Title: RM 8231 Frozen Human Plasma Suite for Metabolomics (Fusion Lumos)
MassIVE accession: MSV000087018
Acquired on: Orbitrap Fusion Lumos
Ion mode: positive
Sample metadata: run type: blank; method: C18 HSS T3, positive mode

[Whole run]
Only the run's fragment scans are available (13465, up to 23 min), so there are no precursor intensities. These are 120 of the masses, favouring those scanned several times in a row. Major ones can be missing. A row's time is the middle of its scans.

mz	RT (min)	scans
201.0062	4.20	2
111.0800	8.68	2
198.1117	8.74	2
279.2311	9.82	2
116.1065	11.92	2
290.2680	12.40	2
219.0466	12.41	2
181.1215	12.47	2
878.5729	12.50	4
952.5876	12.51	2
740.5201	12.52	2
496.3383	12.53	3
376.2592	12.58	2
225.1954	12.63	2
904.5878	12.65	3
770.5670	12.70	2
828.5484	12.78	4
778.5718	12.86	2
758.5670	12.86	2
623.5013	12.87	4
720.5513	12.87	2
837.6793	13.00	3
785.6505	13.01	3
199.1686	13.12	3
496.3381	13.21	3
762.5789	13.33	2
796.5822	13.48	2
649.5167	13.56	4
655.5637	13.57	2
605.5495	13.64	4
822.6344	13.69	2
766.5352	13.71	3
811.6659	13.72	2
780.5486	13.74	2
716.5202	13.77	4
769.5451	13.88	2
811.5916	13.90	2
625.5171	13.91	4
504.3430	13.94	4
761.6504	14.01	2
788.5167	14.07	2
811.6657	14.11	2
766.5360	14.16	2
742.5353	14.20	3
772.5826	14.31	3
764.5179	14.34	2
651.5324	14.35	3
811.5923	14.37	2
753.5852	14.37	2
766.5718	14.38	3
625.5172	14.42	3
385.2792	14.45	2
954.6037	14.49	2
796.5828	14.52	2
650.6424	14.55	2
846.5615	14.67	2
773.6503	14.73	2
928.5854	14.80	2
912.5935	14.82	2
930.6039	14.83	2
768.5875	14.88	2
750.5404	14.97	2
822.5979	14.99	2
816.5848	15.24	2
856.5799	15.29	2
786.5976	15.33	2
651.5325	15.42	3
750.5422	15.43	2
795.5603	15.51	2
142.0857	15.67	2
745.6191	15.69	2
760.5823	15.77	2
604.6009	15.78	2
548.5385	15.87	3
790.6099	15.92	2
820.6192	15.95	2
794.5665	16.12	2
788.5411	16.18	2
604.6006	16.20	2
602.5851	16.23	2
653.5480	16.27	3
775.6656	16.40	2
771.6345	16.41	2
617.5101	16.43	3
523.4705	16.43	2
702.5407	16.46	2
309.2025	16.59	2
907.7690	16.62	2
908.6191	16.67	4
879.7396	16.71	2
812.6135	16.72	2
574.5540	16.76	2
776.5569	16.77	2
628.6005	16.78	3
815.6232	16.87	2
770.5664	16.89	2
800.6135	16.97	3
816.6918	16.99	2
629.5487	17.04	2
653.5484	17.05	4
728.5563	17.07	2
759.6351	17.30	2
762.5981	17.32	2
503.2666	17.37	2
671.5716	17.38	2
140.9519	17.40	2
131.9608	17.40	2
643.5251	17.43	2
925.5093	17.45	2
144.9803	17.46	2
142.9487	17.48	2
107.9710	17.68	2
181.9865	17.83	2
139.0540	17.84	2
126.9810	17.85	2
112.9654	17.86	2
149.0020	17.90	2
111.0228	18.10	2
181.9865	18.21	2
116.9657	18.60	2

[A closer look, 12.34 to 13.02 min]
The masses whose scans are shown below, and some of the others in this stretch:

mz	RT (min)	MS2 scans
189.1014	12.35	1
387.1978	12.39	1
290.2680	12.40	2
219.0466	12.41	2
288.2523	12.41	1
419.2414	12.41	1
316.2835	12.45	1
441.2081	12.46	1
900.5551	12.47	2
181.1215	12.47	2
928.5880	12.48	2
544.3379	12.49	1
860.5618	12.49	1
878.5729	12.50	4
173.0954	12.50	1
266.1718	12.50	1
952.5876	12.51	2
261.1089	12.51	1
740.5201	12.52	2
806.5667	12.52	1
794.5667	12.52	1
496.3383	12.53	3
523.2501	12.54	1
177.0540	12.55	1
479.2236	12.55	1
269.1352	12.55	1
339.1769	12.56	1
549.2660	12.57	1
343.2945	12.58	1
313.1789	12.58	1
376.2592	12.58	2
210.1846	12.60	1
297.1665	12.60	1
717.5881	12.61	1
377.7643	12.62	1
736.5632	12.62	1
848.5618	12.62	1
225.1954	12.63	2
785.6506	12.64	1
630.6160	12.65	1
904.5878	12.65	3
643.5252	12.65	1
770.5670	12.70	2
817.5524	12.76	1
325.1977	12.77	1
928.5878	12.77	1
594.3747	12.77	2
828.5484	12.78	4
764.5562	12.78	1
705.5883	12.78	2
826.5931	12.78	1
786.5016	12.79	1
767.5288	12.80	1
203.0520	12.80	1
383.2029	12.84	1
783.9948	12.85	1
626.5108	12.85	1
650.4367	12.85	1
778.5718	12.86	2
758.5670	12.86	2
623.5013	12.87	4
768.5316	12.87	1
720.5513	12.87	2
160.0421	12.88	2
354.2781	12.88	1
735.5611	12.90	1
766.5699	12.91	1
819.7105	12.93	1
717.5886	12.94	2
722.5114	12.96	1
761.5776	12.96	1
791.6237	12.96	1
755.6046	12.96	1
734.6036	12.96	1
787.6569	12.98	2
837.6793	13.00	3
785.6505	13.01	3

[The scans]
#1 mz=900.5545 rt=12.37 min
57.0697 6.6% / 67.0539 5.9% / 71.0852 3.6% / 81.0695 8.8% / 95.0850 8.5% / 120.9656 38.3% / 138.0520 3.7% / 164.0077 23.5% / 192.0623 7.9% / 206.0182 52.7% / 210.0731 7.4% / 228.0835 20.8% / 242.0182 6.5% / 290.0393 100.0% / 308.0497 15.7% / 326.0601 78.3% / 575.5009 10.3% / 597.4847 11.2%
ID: C45H84NNaO13P+; most likely C45H84NO13P as [M+Na]+. No structure assigned. Likely class: Glycerophospholipids.
Possible structures for C45H84NO13P [M+Na]+ (probability):
CCCCCC=CCC=CCCCCCCCC(=O)OC(COC(=O)CCCCCCCCCCCCCCC)COP(=O)(O)OCCNCC1(O)OCC(O)C(O)C1O 0.38
CCCCCC=CCC=CCCCCCCCC(=O)OC(COC(=O)CCCCCCCCCCCCCCC)COP(=O)(O)OCCNC1OC(CO)C(O)C(O)C1O 0.04
none of these 0.58
Peak assignments:
597.4847 C39H65O4+
575.5009 C37H67O4+
326.0601 C14H14O9+•
308.0497 C14H12O8+•
290.0393 C14H10O7+•
242.0182 C7H10NNaO5P+
228.0835 C8H15NNaO5+
210.0731 C8H13NNaO4+
206.0182 C4H10NNaO5P+
192.0623 C8H11NNaO3+
164.0077 C2H8NNaO4P+
95.0850 C7H11+
81.0695 C6H9+
67.0539 C5H7+
57.0697 C4H9+

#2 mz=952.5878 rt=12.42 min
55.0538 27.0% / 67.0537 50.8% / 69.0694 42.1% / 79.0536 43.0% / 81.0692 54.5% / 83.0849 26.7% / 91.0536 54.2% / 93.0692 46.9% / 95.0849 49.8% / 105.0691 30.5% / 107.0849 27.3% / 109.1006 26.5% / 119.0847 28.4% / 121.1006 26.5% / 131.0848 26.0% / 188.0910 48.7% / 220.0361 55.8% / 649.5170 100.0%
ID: Tentatively CCC=CCC=CCC=CCC=CCC=CCC=CCCC(=O)OC(COC(=O)CCCCCCCC=CCCCCCCCC)COP(=O)(O)OCCNCC1(O)OCC(O)C(O)C1O or a related isomer (C51H86NO13P, [M+H]+).
Possible structures for C51H86NO13P [M+H]+ (probability):
CCC=CCC=CCC=CCC=CCC=CCC=CCCC(=O)OC(COC(=O)CCCCCCCC=CCCCCCCCC)COP(=O)(O)OCCNCC1(O)OCC(O)C(O)C1O 0.35
CCC=CCC=CCC=CCC=CCC=CCC=CCCC(=O)OCC(COP(=O)(O)OCCNCC1(O)OCC(O)C(O)C1O)OC(=O)CCCCCCCC=CCCCCCCCC 0.05
none of these 0.60
Peak assignments:
649.5170 C39H72NO4P+•
220.0361 C7H11NO5P+
188.0910 C8H14NO4+
131.0848 C10H11+
121.1006 C9H13+
119.0847 C9H11+
109.1006 C8H13+
107.0849 C8H11+
105.0691 C8H9+
95.0849 C7H11+
93.0692 C7H9+
91.0536 C7H7+
83.0849 C6H11+
81.0692 C6H9+
79.0536 C6H7+
69.0694 C5H9+
67.0537 C5H7+
55.0538 C4H7+

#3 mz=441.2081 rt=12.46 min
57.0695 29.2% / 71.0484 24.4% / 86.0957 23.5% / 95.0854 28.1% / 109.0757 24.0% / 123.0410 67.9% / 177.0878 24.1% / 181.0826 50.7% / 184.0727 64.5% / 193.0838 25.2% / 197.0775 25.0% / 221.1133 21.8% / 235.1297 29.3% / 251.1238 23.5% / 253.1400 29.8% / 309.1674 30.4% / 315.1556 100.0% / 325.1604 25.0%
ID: Low-mass fragments fit 109.0757 C6H9N2+, 86.0957 C5H12N+, 71.0484 C4H7O+, 57.0695 C4H9+.

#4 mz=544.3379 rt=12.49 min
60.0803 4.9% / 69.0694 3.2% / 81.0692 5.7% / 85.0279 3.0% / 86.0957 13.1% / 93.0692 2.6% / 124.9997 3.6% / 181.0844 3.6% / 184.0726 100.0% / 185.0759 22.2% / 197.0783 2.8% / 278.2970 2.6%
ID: Tentatively the lipid LPC 20:4 (C28H50NO7P, [M+H]+).
Peak assignments:
184.0726 C5H15NO4P+
86.0957 C5H12N+
81.0692 C6H9+
60.0803 C3H10N+

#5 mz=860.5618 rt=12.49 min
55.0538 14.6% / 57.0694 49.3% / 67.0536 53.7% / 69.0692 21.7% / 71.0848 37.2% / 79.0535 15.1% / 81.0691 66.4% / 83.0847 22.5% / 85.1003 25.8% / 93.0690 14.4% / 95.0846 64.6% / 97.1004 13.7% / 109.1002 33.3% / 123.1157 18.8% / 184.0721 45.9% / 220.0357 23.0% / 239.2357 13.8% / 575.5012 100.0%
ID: Low-mass fragments fit 123.1157 C9H15+, 109.1002 C8H13+, 97.1004 C7H13+, 95.0846 C7H11+, 93.0690 C7H9+, 85.1003 C6H13+, 83.0847 C6H11+, 81.0691 C6H9+, 79.0535 C6H7+, 71.0848 C5H11+, 69.0692 C5H9+, 67.0536 C5H7+, 57.0694 C4H9+, 55.0538 C4H7+.

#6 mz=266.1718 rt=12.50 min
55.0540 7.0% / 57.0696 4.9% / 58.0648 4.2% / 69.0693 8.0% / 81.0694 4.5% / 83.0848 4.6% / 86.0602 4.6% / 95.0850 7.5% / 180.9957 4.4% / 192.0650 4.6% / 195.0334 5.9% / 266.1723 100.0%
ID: The ion is C13H25NNaO3+. This ion alone may not settle the call.
Peak assignments:
266.1723 C13H25NNaO3+ (precursor)
95.0850 C7H11+ (loss of C6H14NNaO3)
86.0602 C4H8NO+ (loss of C9H17NaO2)
83.0848 C6H11+ (loss of C7H14NNaO3)
81.0694 C6H9+ (loss of C7H16NNaO3)
69.0693 C5H9+ (loss of C8H16NNaO3)
58.0648 C3H8N+
57.0696 C4H9+
55.0540 C4H7+

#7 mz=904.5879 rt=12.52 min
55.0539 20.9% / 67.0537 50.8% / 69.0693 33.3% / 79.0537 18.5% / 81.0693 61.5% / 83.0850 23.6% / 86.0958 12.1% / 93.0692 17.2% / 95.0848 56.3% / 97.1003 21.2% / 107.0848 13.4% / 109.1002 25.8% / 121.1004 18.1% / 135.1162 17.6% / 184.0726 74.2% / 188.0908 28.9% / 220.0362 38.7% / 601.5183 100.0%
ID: C47H87NO13P+; most likely C47H86NO13P as [M+H]+. No structure assigned. Likely class: Glycerophospholipids.
Possible structures for C47H86NO13P [M+H]+ (probability):
CCCCCC=CCC=CCCCCCCCC(=O)OC(COC(=O)CCCCCCCC=CCCCCCCCC)COP(=O)(O)OCCNCC1(O)OCC(O)C(O)C1O (in silico) 0.21
none of these 0.79
Peak assignments:
220.0362 C7H11NO5P+
188.0908 C8H14NO4+
184.0726 C5H15NO4P+
135.1162 C10H15+
121.1004 C9H13+
109.1002 C8H13+
107.0848 C8H11+
97.1003 C7H13+
95.0848 C7H11+
93.0692 C7H9+
86.0958 C5H12N+
83.0850 C6H11+
81.0693 C6H9+
79.0537 C6H7+
69.0693 C5H9+
67.0537 C5H7+
55.0539 C4H7+

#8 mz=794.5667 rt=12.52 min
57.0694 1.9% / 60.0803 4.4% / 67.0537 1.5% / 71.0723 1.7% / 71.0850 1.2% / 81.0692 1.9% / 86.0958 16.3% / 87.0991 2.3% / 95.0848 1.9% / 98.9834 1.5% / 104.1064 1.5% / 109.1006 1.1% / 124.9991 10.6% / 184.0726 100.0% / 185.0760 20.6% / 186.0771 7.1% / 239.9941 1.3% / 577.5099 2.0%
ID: Best ion formula, uncertain: C45H81NO8P+.
Peak assignments:
184.0726 C5H15NO4P+
124.9991 C2H6O4P+
86.0958 C5H12N+
60.0803 C3H10N+

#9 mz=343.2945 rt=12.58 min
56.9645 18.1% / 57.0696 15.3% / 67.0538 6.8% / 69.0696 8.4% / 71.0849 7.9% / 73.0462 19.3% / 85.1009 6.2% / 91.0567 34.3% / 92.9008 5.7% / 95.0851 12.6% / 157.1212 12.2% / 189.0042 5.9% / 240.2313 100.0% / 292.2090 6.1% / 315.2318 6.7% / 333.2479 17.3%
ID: The ion is C19H39N2O3+. Likely class: Carboxylic acids and derivatives.
Peak assignments:
240.2313 C15H30NO+ (loss of C4H9NO2)
157.1212 C9H17O2+ (loss of C10H22N2O)
95.0851 C7H11+
85.1009 C6H13+
71.0849 C5H11+
69.0696 C5H9+
67.0538 C5H7+
57.0696 C4H9+

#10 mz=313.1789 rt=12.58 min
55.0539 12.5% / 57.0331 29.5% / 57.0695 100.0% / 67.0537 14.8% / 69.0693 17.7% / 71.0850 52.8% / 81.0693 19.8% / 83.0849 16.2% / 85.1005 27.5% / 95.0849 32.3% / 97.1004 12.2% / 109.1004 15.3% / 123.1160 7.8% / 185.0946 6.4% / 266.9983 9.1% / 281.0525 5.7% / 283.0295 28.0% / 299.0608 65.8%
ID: The ion is C20H25O3+.
Peak assignments:
185.0946 C13H13O+ (loss of C7H12O2)
123.1160 C9H15+ (loss of C11H10O3)
109.1004 C8H13+
97.1004 C7H13+
95.0849 C7H11+
85.1005 C6H13+
83.0849 C6H11+
81.0693 C6H9+
71.0850 C5H11+
69.0693 C5H9+
67.0537 C5H7+
57.0695 C4H9+
57.0331 C3H5O+
55.0539 C4H7+

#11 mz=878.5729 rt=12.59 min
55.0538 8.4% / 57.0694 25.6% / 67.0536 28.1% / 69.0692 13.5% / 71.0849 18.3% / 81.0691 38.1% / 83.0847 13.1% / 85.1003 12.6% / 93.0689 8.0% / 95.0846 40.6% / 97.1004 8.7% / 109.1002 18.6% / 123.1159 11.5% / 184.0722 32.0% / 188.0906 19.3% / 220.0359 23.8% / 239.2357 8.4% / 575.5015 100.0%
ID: This mass peaks at the same time as that of scan 1, and the two masses fit one molecule, C45H84NO13P, as [M+Na]+ there and [M+H]+ here. [M+H]+ of C45H84NO13P; probably CCCCCC=CCC=CCCCCCCCC(=O)OC(COC(=O)CCCCCCCCCCCCCCC)COP(=O)(O)OCCNCC1(O)OCC(O)C(O)C1O or a near isomer. Likely class: Glycerophospholipids.
Peak assignments:
239.2357 C16H31O+
220.0359 C7H11NO5P+
188.0906 C8H14NO4+
184.0722 C5H15NO4P+
123.1159 C9H15+
109.1002 C8H13+
97.1004 C7H13+
95.0846 C7H11+
93.0689 C7H9+
85.1003 C6H13+
83.0847 C6H11+
81.0691 C6H9+
71.0849 C5H11+
69.0692 C5H9+
67.0536 C5H7+
57.0694 C4H9+
55.0538 C4H7+

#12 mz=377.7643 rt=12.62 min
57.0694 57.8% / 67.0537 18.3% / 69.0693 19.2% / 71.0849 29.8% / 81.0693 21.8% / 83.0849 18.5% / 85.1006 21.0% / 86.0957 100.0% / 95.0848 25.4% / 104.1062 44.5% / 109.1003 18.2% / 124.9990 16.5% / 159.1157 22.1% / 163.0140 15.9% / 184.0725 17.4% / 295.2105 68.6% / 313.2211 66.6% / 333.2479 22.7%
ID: Low-mass fragments fit 159.1157 C12H15+, 109.1003 C8H13+, 104.1062 C5H14NO+, 95.0848 C7H11+, 86.0957 C5H12N+, 85.1006 C6H13+, 83.0849 C6H11+, 81.0693 C6H9+, 71.0849 C5H11+, 69.0693 C5H9+, 67.0537 C5H7+, 57.0694 C4H9+. Possible markers: 104.1062 (choline).

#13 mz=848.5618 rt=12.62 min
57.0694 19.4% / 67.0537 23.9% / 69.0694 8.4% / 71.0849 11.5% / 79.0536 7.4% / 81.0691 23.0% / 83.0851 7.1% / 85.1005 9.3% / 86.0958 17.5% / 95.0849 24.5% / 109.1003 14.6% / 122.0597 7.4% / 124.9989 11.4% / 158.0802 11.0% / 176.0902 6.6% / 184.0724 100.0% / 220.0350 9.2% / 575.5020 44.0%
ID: Low-mass fragments fit 158.0802 C7H12NO3+, 122.0597 C7H8NO+, 109.1003 C8H13+, 95.0849 C7H11+, 86.0958 C5H12N+, 85.1005 C6H13+, 83.0851 C6H11+, 81.0691 C6H9+, 79.0536 C6H7+, 71.0849 C5H11+, 69.0694 C5H9+, 67.0537 C5H7+, 57.0694 C4H9+.

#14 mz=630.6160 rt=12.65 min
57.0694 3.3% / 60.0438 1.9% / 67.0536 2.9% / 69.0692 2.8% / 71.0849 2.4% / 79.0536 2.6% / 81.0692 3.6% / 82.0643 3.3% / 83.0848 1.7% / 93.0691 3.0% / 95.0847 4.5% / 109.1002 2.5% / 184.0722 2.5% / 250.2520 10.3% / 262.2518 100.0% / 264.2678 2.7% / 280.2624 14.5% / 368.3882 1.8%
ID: Probably Cer 42:2;O2, C42H81NO3, as [M+H-H2O]+.
Peak assignments:
280.2624 C18H34NO+
262.2518 C18H32N+
250.2520 C17H32N+
95.0847 C7H11+

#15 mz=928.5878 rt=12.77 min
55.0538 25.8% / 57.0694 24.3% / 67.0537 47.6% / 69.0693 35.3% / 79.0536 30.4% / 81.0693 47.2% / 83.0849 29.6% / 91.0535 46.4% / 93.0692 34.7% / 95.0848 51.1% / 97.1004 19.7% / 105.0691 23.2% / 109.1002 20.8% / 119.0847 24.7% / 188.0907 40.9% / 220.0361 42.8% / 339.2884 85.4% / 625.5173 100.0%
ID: C49H87NO13P+; most likely C49H86NO13P as [M+H]+. No structure assigned.
Peak assignments:
220.0361 C7H11NO5P+
188.0907 C8H14NO4+
119.0847 C9H11+
109.1002 C8H13+
105.0691 C8H9+
97.1004 C7H13+
95.0848 C7H11+
93.0692 C7H9+
91.0535 C7H7+
83.0849 C6H11+
81.0693 C6H9+
79.0536 C6H7+
69.0693 C5H9+
67.0537 C5H7+
57.0694 C4H9+
55.0538 C4H7+

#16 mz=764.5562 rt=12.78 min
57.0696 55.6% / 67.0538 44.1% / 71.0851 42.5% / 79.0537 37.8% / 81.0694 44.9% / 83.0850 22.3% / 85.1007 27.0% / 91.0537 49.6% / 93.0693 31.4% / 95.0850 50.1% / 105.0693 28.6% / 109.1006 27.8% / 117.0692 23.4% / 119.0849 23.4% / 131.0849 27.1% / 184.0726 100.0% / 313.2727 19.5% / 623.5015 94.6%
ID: [M+H]+ of PC O-36:6, C44H78NO7P (rule-based lipid annotation).
Peak assignments:
184.0726 C5H15NO4P+
131.0849 C10H11+
119.0849 C9H11+
117.0692 C9H9+
109.1006 C8H13+
105.0693 C8H9+
95.0850 C7H11+
93.0693 C7H9+
91.0537 C7H7+
85.1007 C6H13+
83.0850 C6H11+
81.0694 C6H9+
79.0537 C6H7+
71.0851 C5H11+
67.0538 C5H7+
57.0696 C4H9+

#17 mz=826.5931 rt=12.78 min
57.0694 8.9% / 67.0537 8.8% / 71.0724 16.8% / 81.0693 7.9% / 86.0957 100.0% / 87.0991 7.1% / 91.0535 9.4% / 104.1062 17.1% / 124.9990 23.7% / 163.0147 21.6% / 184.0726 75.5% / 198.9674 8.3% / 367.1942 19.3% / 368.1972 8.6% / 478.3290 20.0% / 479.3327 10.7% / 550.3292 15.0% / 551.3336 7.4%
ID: Best ion formula, uncertain: C46H85NO9P+. Likely class: Glycerophospholipids.
Possible structures for C46H84NO9P [M+H]+ (probability):
CCCCCCCCCCCCCCCC(=O)OCC(COP(=O)([O-])OCC[N+](C)(C)C)OC(=O)CCCCCCCCCCCCCCCOc1ccccc1 0.14
none of these 0.86
Peak assignments:
479.3327 C28H47O6+
184.0726 C5H15NO4P+
163.0147 C5H8O4P+
124.9990 C2H6O4P+
104.1062 C5H14NO+
91.0535 C7H7+
86.0957 C5H12N+
81.0693 C6H9+
67.0537 C5H7+
57.0694 C4H9+

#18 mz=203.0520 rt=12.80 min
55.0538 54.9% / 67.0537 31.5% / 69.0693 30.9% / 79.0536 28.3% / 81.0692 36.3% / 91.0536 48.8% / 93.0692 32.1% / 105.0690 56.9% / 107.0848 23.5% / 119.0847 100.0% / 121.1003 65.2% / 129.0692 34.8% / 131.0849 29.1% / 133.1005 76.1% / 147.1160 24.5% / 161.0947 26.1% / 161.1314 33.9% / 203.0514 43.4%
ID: Best ion formula, uncertain: C6H12NaO6+. The call may need more than this one scan.

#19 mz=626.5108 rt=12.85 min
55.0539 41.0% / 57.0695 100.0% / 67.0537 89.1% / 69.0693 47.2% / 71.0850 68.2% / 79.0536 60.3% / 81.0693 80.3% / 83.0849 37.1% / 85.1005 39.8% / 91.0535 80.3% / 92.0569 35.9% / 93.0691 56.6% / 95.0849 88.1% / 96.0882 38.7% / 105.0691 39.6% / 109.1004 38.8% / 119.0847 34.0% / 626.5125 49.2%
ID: Low-mass fragments fit 119.0847 C9H11+, 109.1004 C8H13+, 105.0691 C8H9+, 95.0849 C7H11+, 93.0691 C7H9+, 91.0535 C7H7+, 85.1005 C6H13+, 83.0849 C6H11+, 81.0693 C6H9+, 79.0536 C6H7+, 71.0850 C5H11+, 69.0693 C5H9+, 67.0537 C5H7+, 57.0695 C4H9+, 55.0539 C4H7+. Possible markers: 91.0535 (benzyl or tropylium). Ranked ion formulas (unconfirmed): C40H68NO4+ 0.23.

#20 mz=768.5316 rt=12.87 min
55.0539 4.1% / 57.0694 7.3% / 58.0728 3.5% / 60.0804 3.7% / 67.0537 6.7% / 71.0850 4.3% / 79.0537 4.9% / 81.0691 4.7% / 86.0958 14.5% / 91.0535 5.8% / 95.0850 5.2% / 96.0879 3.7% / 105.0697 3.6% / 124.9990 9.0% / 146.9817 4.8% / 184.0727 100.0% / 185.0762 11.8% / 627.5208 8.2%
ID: Low-mass fragments fit 95.0850 C7H11+, 91.0535 C7H7+, 86.0958 C5H12N+, 67.0537 C5H7+, 57.0694 C4H9+.

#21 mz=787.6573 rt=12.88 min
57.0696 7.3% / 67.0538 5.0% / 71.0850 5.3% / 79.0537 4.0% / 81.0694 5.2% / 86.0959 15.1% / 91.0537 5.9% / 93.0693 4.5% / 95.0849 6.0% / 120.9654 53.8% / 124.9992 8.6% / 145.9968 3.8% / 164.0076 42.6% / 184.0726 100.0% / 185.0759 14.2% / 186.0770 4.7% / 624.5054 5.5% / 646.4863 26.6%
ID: Low-mass fragments fit 95.0849 C7H11+, 91.0537 C7H7+, 86.0959 C5H12N+, 81.0694 C6H9+, 71.0850 C5H11+, 57.0696 C4H9+.

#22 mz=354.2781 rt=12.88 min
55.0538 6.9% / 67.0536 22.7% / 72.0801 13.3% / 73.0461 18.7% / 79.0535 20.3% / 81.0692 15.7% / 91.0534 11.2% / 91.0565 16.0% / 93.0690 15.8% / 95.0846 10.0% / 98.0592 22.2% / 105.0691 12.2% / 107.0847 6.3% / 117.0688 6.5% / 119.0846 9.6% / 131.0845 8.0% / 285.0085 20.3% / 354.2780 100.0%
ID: Ranked ion formulas (unconfirmed): C24H36NO+ 0.79. The first would be C24H35NO as [M+H]+. Assuming C24H36NO+: peaks explained: 131.0845 C10H11+, 119.0846 C9H11+, 117.0688 C9H9+, 107.0847 C8H11+, 105.0691 C8H9+, 98.0592 C5H8NO+, 95.0846 C7H11+, 93.0690 C7H9+, 91.0534 C7H7+, 81.0692 C6H9+, 79.0535 C6H7+, 72.0801 C4H10N+, 67.0536 C5H7+, 55.0538 C4H7+.

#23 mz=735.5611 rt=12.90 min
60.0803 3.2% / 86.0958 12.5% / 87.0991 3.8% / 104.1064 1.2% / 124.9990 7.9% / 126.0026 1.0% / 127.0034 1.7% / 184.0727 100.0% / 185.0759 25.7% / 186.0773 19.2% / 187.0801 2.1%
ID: Low-mass fragments fit 86.0958 C5H12N+. Ranked ion formulas (unconfirmed): C39H80N2O8P+ 0.27.

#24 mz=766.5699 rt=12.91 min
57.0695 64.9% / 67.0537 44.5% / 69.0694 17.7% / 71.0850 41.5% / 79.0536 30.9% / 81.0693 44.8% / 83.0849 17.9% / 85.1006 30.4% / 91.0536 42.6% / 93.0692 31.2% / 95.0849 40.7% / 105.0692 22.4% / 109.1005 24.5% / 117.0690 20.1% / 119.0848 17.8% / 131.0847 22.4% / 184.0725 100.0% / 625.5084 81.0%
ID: ether phosphatidylcholine; PC O-36:5; C44H80NO7P; [M+H]+.
Peak assignments:
184.0725 C5H15NO4P+
131.0847 C10H11+
119.0848 C9H11+
117.0690 C9H9+
109.1005 C8H13+
105.0692 C8H9+
95.0849 C7H11+
93.0692 C7H9+
91.0536 C7H7+
85.1006 C6H13+
83.0849 C6H11+
81.0693 C6H9+
79.0536 C6H7+
71.0850 C5H11+
69.0694 C5H9+
67.0537 C5H7+
57.0695 C4H9+

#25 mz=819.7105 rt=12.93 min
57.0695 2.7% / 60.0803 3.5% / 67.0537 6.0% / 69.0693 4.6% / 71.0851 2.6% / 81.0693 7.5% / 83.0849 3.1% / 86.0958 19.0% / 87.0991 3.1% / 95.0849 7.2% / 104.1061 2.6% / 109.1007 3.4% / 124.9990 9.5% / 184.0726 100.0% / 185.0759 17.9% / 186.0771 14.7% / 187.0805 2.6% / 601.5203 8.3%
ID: Low-mass fragments fit 95.0849 C7H11+, 86.0958 C5H12N+, 81.0693 C6H9+, 67.0537 C5H7+.

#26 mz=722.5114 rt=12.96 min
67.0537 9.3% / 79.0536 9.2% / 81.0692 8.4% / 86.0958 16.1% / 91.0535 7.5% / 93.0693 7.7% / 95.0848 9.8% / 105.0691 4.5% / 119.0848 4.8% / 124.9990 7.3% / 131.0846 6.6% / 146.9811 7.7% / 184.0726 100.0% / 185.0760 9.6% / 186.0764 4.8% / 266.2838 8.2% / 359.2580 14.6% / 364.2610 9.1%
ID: Best ion formula, uncertain: C41H73NO7P+. Likely class: Glycerophospholipids.
Peak assignments:
364.2610 C25H34NO+
359.2580 C26H33N+•
184.0726 C5H15NO4P+
131.0846 C10H11+
124.9990 C2H6O4P+
119.0848 C9H11+
105.0691 C8H9+
95.0848 C7H11+
93.0693 C7H9+
91.0535 C7H7+
86.0958 C5H12N+
81.0692 C6H9+
79.0536 C6H7+
67.0537 C5H7+

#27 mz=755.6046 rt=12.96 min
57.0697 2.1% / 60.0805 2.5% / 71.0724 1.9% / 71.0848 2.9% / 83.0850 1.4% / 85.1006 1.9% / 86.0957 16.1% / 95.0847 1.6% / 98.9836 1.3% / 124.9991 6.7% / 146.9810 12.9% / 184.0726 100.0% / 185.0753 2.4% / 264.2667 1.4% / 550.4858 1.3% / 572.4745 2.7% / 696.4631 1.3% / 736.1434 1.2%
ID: Lipid SM 38:3;O2 (C43H83N2O6P, [M+H]+); chains and positions are not fixed.
Peak assignments:
184.0726 C5H15NO4P+
124.9991 C2H6O4P+
86.0957 C5H12N+

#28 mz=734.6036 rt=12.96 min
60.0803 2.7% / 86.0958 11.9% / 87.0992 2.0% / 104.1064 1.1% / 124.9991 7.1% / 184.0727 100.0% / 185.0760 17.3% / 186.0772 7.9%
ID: ether phosphatidylcholine; PC O-33:0; C41H84NO7P; [M+H]+. Only the total of carbons and double bonds is known.
Peak assignments:
184.0727 C5H15NO4P+
124.9991 C2H6O4P+
86.0958 C5H12N+

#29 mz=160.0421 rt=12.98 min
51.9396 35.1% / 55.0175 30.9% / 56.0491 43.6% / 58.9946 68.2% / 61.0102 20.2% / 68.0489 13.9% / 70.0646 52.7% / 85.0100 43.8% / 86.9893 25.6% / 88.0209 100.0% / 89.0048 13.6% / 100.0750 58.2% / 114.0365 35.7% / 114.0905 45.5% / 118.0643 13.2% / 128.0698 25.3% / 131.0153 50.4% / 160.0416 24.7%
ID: The ion is C6H10NO2S+.
Peak assignments:
160.0416 C6H10NO2S+ (precursor)
131.0153 C5H7O2S+ (loss of CH3N)
128.0698 C6H10NO2+ (loss of S)
114.0365 C5H8NS+ (loss of CH2O2)
100.0750 C5H10NO+ (loss of COS)
89.0048 C3H5OS+ (loss of C3H5NO)
88.0209 C3H6NS+ (loss of C3H4O2)
86.9893 C3H3OS+ (loss of C3H7NO)
85.0100 C4H5S+ (loss of C2H5NO2)
70.0646 C4H8N+ (loss of C2H2O2S)
68.0489 C4H6N+ (loss of C2H4O2S)
61.0102 C2H5S+ (loss of C4H5NO2)
58.9946 C2H3S+ (loss of C4H7NO2)
56.0491 C3H6N+ (loss of C3H4O2S)
55.0175 C3H3O+ (loss of C3H7NOS)

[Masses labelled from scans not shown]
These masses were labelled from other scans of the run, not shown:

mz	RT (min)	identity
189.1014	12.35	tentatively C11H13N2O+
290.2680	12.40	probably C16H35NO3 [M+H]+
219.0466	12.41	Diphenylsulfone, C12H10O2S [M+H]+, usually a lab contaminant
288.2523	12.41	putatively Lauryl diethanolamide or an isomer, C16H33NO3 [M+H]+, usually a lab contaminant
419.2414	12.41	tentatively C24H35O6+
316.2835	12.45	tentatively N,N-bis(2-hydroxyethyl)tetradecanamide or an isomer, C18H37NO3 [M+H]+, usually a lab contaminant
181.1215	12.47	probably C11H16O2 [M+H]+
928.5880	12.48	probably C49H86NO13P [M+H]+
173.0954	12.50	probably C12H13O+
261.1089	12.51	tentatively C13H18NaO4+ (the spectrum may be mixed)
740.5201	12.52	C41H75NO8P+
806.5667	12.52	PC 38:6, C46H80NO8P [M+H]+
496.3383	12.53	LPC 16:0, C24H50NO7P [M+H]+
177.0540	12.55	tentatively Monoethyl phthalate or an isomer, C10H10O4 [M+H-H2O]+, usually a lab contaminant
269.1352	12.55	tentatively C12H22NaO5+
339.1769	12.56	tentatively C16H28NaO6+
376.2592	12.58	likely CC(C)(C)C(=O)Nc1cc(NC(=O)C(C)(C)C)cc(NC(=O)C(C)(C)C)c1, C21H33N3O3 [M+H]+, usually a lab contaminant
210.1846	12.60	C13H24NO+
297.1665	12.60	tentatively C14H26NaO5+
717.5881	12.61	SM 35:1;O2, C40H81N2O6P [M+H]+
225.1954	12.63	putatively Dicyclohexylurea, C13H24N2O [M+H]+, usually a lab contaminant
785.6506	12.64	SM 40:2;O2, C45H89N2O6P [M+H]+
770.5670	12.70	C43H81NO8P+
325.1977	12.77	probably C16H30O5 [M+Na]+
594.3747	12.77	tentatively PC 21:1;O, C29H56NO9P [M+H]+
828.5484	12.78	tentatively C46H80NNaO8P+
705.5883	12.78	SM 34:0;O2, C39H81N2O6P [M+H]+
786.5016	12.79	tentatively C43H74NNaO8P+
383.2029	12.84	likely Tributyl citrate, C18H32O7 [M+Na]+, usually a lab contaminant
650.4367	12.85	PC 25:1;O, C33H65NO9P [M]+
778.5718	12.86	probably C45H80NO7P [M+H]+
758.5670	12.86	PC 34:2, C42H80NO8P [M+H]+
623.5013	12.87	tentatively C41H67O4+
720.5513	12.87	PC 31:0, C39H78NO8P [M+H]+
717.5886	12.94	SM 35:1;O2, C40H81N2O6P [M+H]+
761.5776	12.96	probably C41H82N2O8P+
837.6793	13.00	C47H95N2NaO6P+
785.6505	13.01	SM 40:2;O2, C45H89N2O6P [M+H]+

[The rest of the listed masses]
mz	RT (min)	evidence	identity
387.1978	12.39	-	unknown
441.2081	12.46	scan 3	unknown
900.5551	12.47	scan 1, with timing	probably [M+Na]+ of the molecule that gives 878.5729 (C45H84NO13P)
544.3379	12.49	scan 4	tentatively LPC 20:4, C28H50NO7P [M+H]+
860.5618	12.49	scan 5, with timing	probably [M+H-H2O]+ of the molecule that gives 878.5729 (C45H84NO13P)
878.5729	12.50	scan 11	likely CCCCCC=CCC=CCCCCCCCC(=O)OC(COC(=O)CCCCCCCCCCCCCCC)COP(=O)(O)OCCNCC1(O)OCC(O)C(O)C1O or an isomer, C45H84NO13P [M+H]+
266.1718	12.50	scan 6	probably C13H25NNaO3+
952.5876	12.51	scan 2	tentatively CCC=CCC=CCC=CCC=CCC=CCC=CCCC(=O)OC(COC(=O)CCCCCCCC=CCCCCCCCC)COP(=O)(O)OCCNCC1(O)OCC(O)C(O)C1O or an isomer, C51H86NO13P [M+H]+
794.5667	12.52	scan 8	tentatively C45H81NO8P+
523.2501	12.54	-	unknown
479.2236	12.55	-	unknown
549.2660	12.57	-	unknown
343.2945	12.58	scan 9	C19H39N2O3+
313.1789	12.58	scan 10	C20H25O3+
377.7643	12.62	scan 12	unknown
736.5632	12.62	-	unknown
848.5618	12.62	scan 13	unknown
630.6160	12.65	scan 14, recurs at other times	likely Cer 42:2;O2, C42H81NO3 [M+H-H2O]+ (perhaps background, or a peak's tail)
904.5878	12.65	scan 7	probably C47H86NO13P [M+H]+
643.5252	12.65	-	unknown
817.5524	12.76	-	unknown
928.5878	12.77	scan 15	probably C49H86NO13P [M+H]+
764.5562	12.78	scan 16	PC O-36:6, C44H78NO7P [M+H]+
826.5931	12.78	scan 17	tentatively C46H85NO9P+
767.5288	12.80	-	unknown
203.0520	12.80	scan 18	tentatively C6H12NaO6+
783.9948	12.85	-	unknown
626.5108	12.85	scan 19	unknown
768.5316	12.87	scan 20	unknown
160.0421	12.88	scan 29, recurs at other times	C6H10NO2S+ (perhaps background, or a peak's tail)
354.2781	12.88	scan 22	unknown
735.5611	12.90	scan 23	unknown
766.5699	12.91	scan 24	PC O-36:5, C44H80NO7P [M+H]+
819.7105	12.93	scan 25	unknown
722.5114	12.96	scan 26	tentatively C41H73NO7P+
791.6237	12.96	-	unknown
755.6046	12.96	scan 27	SM 38:3;O2, C43H83N2O6P [M+H]+
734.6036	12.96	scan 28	PC O-33:0, C41H84NO7P [M+H]+
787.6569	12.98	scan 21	unknown

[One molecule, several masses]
- At 12.50 min, 3 masses probably come from one molecule, likely CCCCCC=CCC=CCCCCCCCC(=O)OC(COC(=O)CCCCCCCCCCCCCCC)COP(=O)(O)OCCNCC1(O)OCC(O)C(O)C1O or an isomer (C45H84NO13P): 878.5729 [M+H]+, 900.5551 [M+Na]+ and 860.5618 [M+H-H2O]+.